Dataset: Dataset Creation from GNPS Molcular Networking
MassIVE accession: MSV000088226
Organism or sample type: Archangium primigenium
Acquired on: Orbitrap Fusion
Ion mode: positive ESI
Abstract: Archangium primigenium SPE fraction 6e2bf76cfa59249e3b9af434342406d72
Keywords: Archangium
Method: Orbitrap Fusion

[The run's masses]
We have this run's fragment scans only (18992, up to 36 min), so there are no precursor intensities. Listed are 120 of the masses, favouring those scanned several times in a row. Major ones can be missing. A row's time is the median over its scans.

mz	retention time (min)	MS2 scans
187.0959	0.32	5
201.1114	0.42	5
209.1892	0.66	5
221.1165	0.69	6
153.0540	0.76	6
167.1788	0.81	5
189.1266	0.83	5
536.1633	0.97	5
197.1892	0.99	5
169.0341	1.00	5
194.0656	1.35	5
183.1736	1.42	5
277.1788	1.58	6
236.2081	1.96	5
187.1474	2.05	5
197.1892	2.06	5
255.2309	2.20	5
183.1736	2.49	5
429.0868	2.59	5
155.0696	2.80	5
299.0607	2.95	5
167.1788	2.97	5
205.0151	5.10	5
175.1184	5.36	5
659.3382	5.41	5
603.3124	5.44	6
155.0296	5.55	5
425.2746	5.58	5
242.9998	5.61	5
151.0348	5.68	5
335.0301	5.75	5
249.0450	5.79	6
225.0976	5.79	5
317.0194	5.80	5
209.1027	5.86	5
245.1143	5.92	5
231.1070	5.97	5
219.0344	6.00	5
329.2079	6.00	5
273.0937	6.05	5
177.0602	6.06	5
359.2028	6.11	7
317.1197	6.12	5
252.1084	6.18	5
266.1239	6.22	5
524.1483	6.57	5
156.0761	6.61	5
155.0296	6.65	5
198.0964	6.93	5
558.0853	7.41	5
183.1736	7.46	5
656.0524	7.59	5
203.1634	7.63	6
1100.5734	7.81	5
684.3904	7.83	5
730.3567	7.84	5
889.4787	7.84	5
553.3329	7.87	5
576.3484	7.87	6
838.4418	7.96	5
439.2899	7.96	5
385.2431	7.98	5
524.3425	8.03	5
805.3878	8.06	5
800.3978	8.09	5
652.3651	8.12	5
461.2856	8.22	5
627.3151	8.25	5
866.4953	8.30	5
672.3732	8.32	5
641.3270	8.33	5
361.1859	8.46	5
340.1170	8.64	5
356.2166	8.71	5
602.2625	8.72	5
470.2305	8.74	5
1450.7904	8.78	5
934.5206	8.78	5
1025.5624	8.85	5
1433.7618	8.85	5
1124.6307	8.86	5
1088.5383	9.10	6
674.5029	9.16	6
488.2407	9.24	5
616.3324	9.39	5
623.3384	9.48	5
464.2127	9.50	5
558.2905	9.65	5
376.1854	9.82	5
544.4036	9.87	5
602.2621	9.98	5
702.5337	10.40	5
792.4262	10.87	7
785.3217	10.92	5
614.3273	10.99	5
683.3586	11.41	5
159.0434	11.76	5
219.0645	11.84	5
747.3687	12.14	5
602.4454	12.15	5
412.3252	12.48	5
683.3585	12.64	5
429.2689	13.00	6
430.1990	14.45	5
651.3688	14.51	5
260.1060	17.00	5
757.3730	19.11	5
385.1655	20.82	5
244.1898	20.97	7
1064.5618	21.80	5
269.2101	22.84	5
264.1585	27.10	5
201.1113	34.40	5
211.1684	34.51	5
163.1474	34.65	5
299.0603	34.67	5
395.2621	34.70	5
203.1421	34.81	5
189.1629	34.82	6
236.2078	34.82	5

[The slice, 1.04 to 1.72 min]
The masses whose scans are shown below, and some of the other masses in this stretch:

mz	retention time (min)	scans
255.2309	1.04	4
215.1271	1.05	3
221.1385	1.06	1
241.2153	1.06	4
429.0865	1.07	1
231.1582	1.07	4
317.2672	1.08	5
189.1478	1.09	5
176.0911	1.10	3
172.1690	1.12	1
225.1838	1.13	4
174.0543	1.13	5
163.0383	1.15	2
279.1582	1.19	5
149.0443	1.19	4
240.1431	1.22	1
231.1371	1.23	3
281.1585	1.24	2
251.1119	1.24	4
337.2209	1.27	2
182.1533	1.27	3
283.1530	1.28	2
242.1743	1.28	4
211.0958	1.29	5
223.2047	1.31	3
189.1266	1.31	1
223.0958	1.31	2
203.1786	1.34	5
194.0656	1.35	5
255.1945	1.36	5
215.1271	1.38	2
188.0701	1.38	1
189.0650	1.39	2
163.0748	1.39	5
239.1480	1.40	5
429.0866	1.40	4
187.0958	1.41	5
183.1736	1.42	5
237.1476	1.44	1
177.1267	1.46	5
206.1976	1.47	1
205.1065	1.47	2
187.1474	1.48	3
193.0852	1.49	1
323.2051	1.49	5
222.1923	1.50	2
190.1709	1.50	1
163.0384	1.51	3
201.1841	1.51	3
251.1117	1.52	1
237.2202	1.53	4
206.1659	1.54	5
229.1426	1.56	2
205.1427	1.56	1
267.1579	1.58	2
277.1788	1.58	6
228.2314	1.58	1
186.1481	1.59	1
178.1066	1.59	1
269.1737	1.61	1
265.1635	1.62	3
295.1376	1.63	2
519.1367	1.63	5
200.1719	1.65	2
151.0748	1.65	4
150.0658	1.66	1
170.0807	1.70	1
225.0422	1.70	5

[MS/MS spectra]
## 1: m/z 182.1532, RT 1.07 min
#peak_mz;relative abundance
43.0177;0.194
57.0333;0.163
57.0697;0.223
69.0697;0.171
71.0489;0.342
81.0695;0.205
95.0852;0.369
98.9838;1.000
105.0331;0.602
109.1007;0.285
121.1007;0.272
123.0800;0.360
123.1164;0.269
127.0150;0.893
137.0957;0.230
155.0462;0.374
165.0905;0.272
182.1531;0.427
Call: Likely formula C11H16O ([M+NH4]+, ion C11H20NO+).
Annotated peaks: 43.0177 = C2H3O+; 57.0333 = C3H5O+; 57.0697 = C4H9+; 69.0697 = C5H9+; 71.0489 = C4H7O+; 81.0695 = C6H9+; 95.0852 = C7H11+ loss of C4H9NO; 109.1007 = C8H13+ loss of C3H7NO; 121.1007 = C9H13+ loss of C2H7NO; 123.0800 = C8H11O+ loss of C3H9N; 123.1164 = C9H15+ loss of C2H5NO; 137.0957 = C9H13O+ loss of C2H7N; 182.1531 = C11H20NO+ (precursor)

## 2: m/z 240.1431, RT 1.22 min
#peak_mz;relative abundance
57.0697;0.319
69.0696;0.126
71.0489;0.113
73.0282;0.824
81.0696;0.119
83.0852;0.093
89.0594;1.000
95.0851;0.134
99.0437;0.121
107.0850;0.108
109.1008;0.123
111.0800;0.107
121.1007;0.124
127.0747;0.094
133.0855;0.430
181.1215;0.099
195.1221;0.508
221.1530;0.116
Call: [M+NH4]+ of C9H18O6; a weak lead is 2-[2-[2-(2-hydroxyethoxy)ethoxy]ethoxy]ethyl formate, O=COCCOCCOCCOCCO or something close to it.
Annotated peaks: 57.0697 = C4H9+; 69.0696 = C5H9+; 71.0489 = C4H7O+; 73.0282 = C3H5O2+; 81.0696 = C6H9+; 83.0852 = C6H11+; 89.0594 = C4H9O2+; 95.0851 = C7H11+; 99.0437 = C5H7O2+; 107.0850 = C8H11+; 109.1008 = C8H13+; 111.0800 = C7H11O+; 127.0747 = C7H11O2+; 133.0855 = C6H13O3+; 195.1221 = C8H19O5+ loss of CH3NO
Candidates for C9H18O6 [M+NH4]+, with the chance of each: 2-[2-[2-(2-hydroxyethoxy)ethoxy]ethoxy]ethyl formate, O=COCCOCCOCCOCCO, p=0.29; other, p=0.71

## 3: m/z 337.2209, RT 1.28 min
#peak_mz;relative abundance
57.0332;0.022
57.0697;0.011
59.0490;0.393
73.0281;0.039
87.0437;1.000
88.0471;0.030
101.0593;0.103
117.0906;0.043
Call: Likely formula C16H32O7 ([M+H]+, ion C16H33O7+).
Annotated peaks: 59.0490 = C3H7O+; 87.0437 = C4H7O2+; 101.0593 = C5H9O2+; 117.0906 = C6H13O2+

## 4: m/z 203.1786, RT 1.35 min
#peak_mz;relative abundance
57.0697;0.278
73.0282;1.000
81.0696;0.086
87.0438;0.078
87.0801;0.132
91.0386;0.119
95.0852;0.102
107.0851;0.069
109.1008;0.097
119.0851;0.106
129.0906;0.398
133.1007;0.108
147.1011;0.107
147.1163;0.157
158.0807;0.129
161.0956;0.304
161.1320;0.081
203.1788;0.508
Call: Ion formula probably C15H23+. Much of the strong signal is not assigned to this ion.

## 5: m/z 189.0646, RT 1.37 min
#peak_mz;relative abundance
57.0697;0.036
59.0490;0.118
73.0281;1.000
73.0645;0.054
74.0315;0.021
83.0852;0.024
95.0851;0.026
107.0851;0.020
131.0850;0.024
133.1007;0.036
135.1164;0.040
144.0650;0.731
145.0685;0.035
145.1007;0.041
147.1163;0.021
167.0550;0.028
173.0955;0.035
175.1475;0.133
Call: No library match. Formula: undetermined. By mass alone: 144.0650 C6H10NO3+, 73.0645 C4H9O+, 73.0281 C3H5O2+, 59.0490 C3H7O+.

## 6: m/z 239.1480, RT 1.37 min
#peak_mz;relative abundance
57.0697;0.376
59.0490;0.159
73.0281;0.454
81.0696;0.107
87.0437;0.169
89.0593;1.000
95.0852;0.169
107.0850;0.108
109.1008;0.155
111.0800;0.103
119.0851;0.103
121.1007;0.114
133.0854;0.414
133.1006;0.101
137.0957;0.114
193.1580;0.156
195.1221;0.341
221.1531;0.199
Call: Likely pentaethylene glycol, OCCOCCOCCOCCOCCO (C10H22O6, [M+H]+).
Annotated peaks: 57.0697 = C4H9+; 59.0490 = C3H7O+; 73.0281 = C3H5O2+; 81.0696 = C6H9+; 87.0437 = C4H7O2+; 89.0593 = C4H9O2+ (*CCOCCO); 95.0852 = C7H11+; 107.0850 = C8H11+; 109.1008 = C8H13+; 111.0800 = C7H11O+; 119.0851 = C9H11+; 121.1007 = C9H13+; 133.0854 = C6H13O3+ (*CCOCCOCCO); 137.0957 = C9H13O+; 195.1221 = C8H19O5+ loss of C2H4O
Candidates for C10H22O6 [M+H]+, with the chance of each: pentaethylene glycol, OCCOCCOCCOCCOCCO, p=0.75; other, p=0.25

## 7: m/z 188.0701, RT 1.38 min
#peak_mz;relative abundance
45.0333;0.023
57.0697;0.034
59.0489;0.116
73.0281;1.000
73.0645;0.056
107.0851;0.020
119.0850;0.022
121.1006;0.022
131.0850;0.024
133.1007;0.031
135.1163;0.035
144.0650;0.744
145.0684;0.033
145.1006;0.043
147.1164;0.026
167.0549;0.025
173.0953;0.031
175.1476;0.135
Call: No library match. Formula: undetermined.

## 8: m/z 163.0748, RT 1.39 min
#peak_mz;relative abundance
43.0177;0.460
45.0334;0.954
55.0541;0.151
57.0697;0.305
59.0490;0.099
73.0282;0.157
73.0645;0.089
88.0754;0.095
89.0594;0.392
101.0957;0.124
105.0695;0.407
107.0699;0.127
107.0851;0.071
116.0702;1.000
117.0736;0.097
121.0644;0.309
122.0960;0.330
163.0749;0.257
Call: Likely formula C10H10O2 ([M+H]+, ion C10H11O2+).
Annotated peaks: 43.0177 = C2H3O+; 45.0334 = C2H5O+; 55.0541 = C4H7+; 59.0490 = C3H7O+; 73.0282 = C3H5O2+ loss of C7H6; 105.0695 = C8H9+ loss of C2H2O2; 107.0851 = C8H11+ loss of C2O2; 121.0644 = C8H9O+ loss of C2H2O; 163.0749 = C10H11O2+ (precursor)

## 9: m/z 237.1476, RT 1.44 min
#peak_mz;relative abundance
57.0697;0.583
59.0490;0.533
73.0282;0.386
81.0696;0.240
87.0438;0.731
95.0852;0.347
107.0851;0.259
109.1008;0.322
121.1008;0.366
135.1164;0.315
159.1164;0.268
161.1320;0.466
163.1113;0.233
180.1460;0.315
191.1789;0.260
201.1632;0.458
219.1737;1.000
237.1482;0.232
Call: Likely formula C14H20O3 ([M+H]+, ion C14H21O3+).
Annotated peaks: 57.0697 = C4H9+; 59.0490 = C3H7O+; 73.0282 = C3H5O2+; 81.0696 = C6H9+; 87.0438 = C4H7O2+; 95.0852 = C7H11+; 107.0851 = C8H11+; 109.1008 = C8H13+; 121.1008 = C9H13+; 135.1164 = C10H15+; 159.1164 = C12H15+ loss of C2H6O3; 161.1320 = C12H17+ loss of C2H4O3; 163.1113 = C11H15O+ loss of C3H6O2; 237.1482 = C14H21O3+ (precursor)

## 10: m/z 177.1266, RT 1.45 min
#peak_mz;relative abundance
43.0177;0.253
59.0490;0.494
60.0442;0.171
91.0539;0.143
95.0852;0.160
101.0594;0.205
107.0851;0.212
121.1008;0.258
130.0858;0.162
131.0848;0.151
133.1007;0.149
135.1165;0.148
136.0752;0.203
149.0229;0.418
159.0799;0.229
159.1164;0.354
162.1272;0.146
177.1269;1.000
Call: Likely formula C12H16O ([M+H]+, ion C12H17O+).
Annotated peaks: 43.0177 = C2H3O+; 59.0490 = C3H7O+; 91.0539 = C7H7+ loss of C5H10O; 95.0852 = C7H11+ loss of C5H6O; 107.0851 = C8H11+ loss of C4H6O; 121.1008 = C9H13+ loss of C3H4O; 131.0848 = C10H11+ loss of C2H6O; 133.1007 = C10H13+ loss of C2H4O; 135.1165 = C10H15+ loss of C2H2O; 159.1164 = C12H15+ loss of H2O; 177.1269 = C12H17O+ (precursor)

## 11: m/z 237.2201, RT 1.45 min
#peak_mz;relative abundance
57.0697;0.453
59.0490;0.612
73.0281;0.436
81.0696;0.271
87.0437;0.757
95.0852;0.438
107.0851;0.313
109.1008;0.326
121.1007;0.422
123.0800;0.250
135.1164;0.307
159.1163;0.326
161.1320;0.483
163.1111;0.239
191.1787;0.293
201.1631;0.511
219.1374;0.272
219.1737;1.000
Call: Likely formula C16H28O ([M+H]+, ion C16H29O+).
Annotated peaks: 57.0697 = C4H9+; 59.0490 = C3H7O+; 81.0696 = C6H9+; 95.0852 = C7H11+; 107.0851 = C8H11+; 109.1008 = C8H13+; 121.1007 = C9H13+; 123.0800 = C8H11O+; 135.1164 = C10H15+; 191.1787 = C14H23+ loss of C2H6O

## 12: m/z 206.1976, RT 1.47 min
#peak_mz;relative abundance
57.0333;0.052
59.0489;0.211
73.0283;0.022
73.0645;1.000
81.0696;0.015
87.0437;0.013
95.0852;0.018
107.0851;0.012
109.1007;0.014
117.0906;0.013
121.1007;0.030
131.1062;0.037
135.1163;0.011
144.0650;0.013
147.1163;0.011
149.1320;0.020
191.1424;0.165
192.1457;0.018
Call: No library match. Formula: undetermined.

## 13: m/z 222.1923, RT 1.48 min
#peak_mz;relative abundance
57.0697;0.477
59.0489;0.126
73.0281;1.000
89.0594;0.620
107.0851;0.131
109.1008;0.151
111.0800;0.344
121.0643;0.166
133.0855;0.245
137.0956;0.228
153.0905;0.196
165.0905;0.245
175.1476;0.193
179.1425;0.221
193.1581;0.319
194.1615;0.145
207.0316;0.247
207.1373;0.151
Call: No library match. Formula: undetermined. By mass alone: 57.0697 C4H9+.

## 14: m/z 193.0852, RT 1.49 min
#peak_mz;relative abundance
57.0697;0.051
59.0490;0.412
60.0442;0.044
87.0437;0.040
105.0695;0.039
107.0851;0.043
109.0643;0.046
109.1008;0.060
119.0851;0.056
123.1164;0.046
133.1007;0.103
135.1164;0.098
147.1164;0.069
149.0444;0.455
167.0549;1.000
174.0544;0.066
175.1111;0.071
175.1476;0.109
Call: Likely formula C11H12O3 ([M+H]+, ion C11H13O3+). Much of the strong signal is not assigned to this ion.

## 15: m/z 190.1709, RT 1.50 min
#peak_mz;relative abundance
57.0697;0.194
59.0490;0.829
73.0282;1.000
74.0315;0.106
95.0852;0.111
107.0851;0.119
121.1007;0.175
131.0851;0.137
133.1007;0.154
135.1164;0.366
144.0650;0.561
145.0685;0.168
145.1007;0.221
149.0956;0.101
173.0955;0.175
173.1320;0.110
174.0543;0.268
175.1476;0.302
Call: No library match. Formula: undetermined. By mass alone: 135.1164 C10H15+, 133.1007 C10H13+, 121.1007 C9H13+.

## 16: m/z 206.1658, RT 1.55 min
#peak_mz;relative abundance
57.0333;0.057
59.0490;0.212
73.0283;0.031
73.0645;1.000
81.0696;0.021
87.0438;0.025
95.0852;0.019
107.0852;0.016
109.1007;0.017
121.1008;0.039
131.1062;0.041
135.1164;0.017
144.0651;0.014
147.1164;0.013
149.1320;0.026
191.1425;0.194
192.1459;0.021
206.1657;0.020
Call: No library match. Formula: undetermined.

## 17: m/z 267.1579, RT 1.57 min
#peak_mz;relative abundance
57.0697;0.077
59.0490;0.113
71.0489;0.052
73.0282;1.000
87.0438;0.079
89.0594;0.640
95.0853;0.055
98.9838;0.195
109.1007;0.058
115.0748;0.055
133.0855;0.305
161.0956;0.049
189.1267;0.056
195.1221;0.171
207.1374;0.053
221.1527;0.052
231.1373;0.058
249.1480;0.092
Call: Ion formula C15H23O4+; adduct and structure open.
Annotated peaks: 57.0697 = C4H9+; 59.0490 = C3H7O+; 71.0489 = C4H7O+; 73.0282 = C3H5O2+; 87.0438 = C4H7O2+; 95.0853 = C7H11+; 109.1007 = C8H13+; 115.0748 = C6H11O2+; 161.0956 = C11H13O+; 189.1267 = C13H17O+ loss of C2H6O3; 207.1374 = C13H19O2+ loss of C2H4O2; 221.1527 = C14H21O2+ loss of CH2O2; 231.1373 = C15H19O2+ loss of 2 H2O; 249.1480 = C15H21O3+ loss of H2O

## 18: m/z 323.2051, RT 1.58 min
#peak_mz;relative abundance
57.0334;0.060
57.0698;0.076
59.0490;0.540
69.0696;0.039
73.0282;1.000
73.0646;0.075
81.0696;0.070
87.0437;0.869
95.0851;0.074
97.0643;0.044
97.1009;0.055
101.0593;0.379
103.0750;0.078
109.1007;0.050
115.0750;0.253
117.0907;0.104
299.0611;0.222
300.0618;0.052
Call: Likely formula C15H30O7 ([M+H]+, ion C15H31O7+).
Annotated peaks: 57.0334 = C3H5O+; 57.0698 = C4H9+; 59.0490 = C3H7O+; 73.0282 = C3H5O2+; 73.0646 = C4H9O+; 81.0696 = C6H9+; 87.0437 = C4H7O2+; 95.0851 = C7H11+; 97.0643 = C6H9O+; 97.1009 = C7H13+; 101.0593 = C5H9O2+; 103.0750 = C5H11O2+; 109.1007 = C8H13+; 115.0750 = C6H11O2+; 117.0907 = C6H13O2+

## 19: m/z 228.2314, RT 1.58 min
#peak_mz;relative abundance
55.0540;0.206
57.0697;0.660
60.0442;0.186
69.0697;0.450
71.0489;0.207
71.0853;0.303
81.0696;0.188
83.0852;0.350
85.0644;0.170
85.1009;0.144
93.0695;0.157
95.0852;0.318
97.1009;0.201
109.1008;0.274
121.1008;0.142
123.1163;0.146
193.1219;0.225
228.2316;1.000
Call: Ion formula probably C14H30NO+.
Annotated peaks: 55.0540 = C4H7+; 57.0697 = C4H9+; 60.0442 = C2H6NO+; 69.0697 = C5H9+; 71.0489 = C4H7O+; 71.0853 = C5H11+; 81.0696 = C6H9+; 83.0852 = C6H11+; 85.0644 = C5H9O+; 85.1009 = C6H13+; 93.0695 = C7H9+; 95.0852 = C7H11+; 97.1009 = C7H13+; 109.1008 = C8H13+; 121.1008 = C9H13+; 123.1163 = C9H15+; 228.2316 = C14H30NO+ (precursor)

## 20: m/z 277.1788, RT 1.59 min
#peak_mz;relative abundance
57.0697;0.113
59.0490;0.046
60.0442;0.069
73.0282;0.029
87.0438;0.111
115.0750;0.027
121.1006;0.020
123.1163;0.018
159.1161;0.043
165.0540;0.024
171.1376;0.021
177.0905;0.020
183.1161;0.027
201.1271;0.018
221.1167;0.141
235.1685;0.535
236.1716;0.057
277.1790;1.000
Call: Ion formula C17H25O3+; adduct and structure open.
Annotated peaks: 57.0697 = C4H9+; 59.0490 = C3H7O+; 73.0282 = C3H5O2+; 87.0438 = C4H7O2+; 115.0750 = C6H11O2+; 159.1161 = C12H15+; 165.0540 = C9H9O3+; 183.1161 = C14H15+; 221.1167 = C13H17O3+ loss of C4H8; 235.1685 = C15H23O2+ loss of C2H2O; 277.1790 = C17H25O3+ (precursor)

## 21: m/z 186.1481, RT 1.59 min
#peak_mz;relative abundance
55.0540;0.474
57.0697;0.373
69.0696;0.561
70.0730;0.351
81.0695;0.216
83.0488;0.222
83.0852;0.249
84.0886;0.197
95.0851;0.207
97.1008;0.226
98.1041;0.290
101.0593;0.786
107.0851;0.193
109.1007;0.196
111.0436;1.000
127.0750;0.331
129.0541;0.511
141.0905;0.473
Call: Likely formula C10H16O2 ([M+NH4]+, ion C10H20NO2+).
Annotated peaks: 55.0540 = C4H7+; 57.0697 = C4H9+; 69.0696 = C5H9+; 81.0695 = C6H9+; 83.0488 = C5H7O+; 83.0852 = C6H11+; 95.0851 = C7H11+ loss of C3H9NO2; 97.1008 = C7H13+ loss of C3H7NO2; 101.0593 = C5H9O2+ loss of C5H11N; 107.0851 = C8H11+; 109.1007 = C8H13+ loss of C2H7NO2; 127.0750 = C7H11O2+ loss of C3H9N; 141.0905 = C8H13O2+ loss of C2H7N

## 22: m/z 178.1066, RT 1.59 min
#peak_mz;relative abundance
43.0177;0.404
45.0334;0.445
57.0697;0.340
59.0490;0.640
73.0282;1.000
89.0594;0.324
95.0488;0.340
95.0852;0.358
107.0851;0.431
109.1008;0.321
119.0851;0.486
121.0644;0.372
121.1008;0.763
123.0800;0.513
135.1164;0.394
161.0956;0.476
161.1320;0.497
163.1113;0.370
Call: Likely formula C7H12O4 ([M+NH4]+, ion C7H16NO4+). Much of the strong signal is not assigned to this ion.

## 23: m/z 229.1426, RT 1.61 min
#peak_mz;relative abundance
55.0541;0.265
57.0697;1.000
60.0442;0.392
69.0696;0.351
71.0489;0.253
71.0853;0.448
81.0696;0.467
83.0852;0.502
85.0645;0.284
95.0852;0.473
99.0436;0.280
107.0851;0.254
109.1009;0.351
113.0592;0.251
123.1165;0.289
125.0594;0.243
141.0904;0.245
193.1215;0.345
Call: Likely formula C12H20O4 ([M+H]+, ion C12H21O4+).
Annotated peaks: 55.0541 = C4H7+; 57.0697 = C4H9+; 69.0696 = C5H9+; 71.0489 = C4H7O+; 71.0853 = C5H11+; 81.0696 = C6H9+; 83.0852 = C6H11+; 85.0645 = C5H9O+; 95.0852 = C7H11+; 99.0436 = C5H7O2+; 107.0851 = C8H11+; 109.1009 = C8H13+; 113.0592 = C6H9O2+; 123.1165 = C9H15+; 125.0594 = C7H9O2+; 141.0904 = C8H13O2+ loss of C4H8O2; 193.1215 = C12H17O2+ loss of 2 H2O

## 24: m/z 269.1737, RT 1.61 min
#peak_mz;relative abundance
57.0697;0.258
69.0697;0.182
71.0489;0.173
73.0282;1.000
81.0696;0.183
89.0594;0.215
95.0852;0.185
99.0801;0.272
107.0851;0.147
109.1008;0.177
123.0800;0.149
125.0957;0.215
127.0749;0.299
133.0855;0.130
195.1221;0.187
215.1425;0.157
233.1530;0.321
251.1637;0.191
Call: Ion formula C15H25O4+; adduct and structure open.
Annotated peaks: 57.0697 = C4H9+; 69.0697 = C5H9+; 71.0489 = C4H7O+; 73.0282 = C3H5O2+; 81.0696 = C6H9+; 95.0852 = C7H11+; 99.0801 = C6H11O+; 107.0851 = C8H11+; 109.1008 = C8H13+; 123.0800 = C8H11O+; 125.0957 = C8H13O+; 127.0749 = C7H11O2+; 215.1425 = C15H19O+ loss of 3 H2O; 233.1530 = C15H21O2+ loss of 2 H2O; 251.1637 = C15H23O3+ loss of H2O

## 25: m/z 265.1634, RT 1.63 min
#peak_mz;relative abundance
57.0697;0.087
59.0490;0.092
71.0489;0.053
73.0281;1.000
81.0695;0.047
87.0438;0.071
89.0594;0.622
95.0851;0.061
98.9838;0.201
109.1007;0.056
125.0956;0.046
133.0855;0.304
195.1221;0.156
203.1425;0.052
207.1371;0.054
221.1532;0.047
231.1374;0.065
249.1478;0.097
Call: Likely formula C12H24O6 ([M+H]+, ion C12H25O6+).
Annotated peaks: 57.0697 = C4H9+; 59.0490 = C3H7O+; 71.0489 = C4H7O+; 73.0281 = C3H5O2+; 81.0695 = C6H9+; 87.0438 = C4H7O2+; 89.0594 = C4H9O2+; 95.0851 = C7H11+; 109.1007 = C8H13+; 125.0956 = C8H13O+; 133.0855 = C6H13O3+; 195.1221 = C8H19O5+ loss of C4H6O

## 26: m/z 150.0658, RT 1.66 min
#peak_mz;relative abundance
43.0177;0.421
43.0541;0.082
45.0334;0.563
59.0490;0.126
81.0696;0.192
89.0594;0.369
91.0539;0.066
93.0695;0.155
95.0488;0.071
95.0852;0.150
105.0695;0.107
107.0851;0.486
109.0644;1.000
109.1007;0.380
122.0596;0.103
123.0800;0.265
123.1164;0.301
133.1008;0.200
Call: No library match. Formula: undetermined. By mass alone: 122.0596 C7H8NO+, 109.0644 C7H9O+, 105.0695 C8H9+, 95.0852 C7H11+, 95.0488 C6H7O+, 93.0695 C7H9+, 91.0539 C7H7+, 89.0594 C4H9O2+, 81.0696 C6H9+, 43.0541 C3H7+, 43.0177 C2H3O+. Possible markers: 89.0594 (polyethylene glycol unit).

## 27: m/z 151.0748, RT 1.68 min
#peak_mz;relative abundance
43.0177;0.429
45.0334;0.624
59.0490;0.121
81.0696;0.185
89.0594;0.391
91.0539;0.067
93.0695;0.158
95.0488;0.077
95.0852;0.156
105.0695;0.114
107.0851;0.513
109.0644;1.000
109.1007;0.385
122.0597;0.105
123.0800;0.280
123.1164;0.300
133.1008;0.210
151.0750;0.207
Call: Likely formula C9H10O2 ([M+H]+, ion C9H11O2+).
Annotated peaks: 43.0177 = C2H3O+; 45.0334 = C2H5O+; 59.0490 = C3H7O+ loss of C6H4O; 81.0696 = C6H9+ loss of C3H2O2; 91.0539 = C7H7+ loss of C2H4O2; 93.0695 = C7H9+ loss of C2H2O2; 95.0488 = C6H7O+ loss of C3H4O; 95.0852 = C7H11+ loss of C2O2; 105.0695 = C8H9+ loss of CH2O2; 107.0851 = C8H11+ loss of CO2; 109.0644 = C7H9O+ loss of C2H2O; 123.0800 = C8H11O+ loss of CO; 151.0750 = C9H11O2+ (precursor)
Candidates for C9H10O2 [M+H]+, with the chance of each: p-Tolyl acetate, CC(=O)Oc1ccc(C)cc1, p=0.04; Acetoanisole, COc1ccc(C(C)=O)cc1, p=0.04; o-Tolyl acetate, CC(=O)Oc1ccccc1C, p=0.04; other, p=0.88

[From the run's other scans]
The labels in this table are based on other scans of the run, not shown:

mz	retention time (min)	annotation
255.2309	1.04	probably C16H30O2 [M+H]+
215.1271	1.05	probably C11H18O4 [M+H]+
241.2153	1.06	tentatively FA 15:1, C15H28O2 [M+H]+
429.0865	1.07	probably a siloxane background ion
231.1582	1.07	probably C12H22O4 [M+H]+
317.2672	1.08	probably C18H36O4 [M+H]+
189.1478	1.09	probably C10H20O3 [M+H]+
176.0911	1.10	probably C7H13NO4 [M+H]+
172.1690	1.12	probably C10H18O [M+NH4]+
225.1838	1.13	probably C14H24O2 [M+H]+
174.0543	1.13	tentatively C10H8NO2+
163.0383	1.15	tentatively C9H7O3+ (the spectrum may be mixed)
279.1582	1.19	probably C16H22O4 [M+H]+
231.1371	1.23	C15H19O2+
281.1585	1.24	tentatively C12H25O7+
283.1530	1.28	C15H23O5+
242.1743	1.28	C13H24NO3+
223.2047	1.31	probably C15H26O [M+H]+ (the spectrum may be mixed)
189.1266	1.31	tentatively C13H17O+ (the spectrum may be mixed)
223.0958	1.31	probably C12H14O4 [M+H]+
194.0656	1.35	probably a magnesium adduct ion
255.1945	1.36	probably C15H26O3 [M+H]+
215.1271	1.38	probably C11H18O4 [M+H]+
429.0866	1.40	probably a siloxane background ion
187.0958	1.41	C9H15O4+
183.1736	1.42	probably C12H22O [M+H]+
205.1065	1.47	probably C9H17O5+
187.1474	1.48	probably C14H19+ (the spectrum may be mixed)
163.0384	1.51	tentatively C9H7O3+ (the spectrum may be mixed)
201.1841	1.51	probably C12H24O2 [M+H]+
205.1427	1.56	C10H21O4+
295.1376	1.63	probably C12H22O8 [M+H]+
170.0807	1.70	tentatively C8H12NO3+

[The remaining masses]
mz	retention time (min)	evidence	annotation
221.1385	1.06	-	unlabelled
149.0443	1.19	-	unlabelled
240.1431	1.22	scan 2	tentatively 2-[2-[2-(2-hydroxyethoxy)ethoxy]ethoxy]ethyl formate or an isomer, C9H18O6 [M+NH4]+, usually a lab contaminant
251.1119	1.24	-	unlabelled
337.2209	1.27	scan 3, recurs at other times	probably C16H32O7 [M+H]+ (perhaps background, or a peak's tail)
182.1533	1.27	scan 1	probably C11H16O [M+NH4]+
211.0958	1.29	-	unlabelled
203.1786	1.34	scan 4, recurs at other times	tentatively C15H23+ (the spectrum may be mixed) (perhaps background, or a peak's tail)
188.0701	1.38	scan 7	unlabelled
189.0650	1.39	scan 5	unlabelled
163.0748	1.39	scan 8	probably C10H10O2 [M+H]+
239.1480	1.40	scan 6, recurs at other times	likely pentaethylene glycol, C10H22O6 [M+H]+, usually a lab contaminant (perhaps background, or a peak's tail)
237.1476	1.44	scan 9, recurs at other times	probably C14H20O3 [M+H]+ (perhaps background, or a peak's tail)
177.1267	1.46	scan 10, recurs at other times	probably C12H16O [M+H]+ (perhaps background, or a peak's tail)
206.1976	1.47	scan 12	unlabelled
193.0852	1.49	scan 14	probably C11H12O3 [M+H]+ (the spectrum may be mixed)
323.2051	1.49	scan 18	probably C15H30O7 [M+H]+
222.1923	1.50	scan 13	unlabelled
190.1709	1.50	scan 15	unlabelled
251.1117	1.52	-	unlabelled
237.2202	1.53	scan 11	probably C16H28O [M+H]+
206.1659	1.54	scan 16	unlabelled
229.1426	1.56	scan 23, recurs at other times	probably C12H20O4 [M+H]+ (perhaps background, or a peak's tail)
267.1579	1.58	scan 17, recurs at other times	C15H23O4+ (perhaps background, or a peak's tail)
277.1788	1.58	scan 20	C17H25O3+
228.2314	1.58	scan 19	tentatively C14H30NO+
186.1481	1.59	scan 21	probably C10H16O2 [M+NH4]+
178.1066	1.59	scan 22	probably C7H12O4 [M+NH4]+ (the spectrum may be mixed)
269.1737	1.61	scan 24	C15H25O4+
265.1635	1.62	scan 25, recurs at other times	probably C12H24O6 [M+H]+ (perhaps background, or a peak's tail)
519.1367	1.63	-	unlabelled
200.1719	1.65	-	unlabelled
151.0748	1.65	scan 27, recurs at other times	probably C9H10O2 [M+H]+ (perhaps background, or a peak's tail)
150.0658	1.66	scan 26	unlabelled
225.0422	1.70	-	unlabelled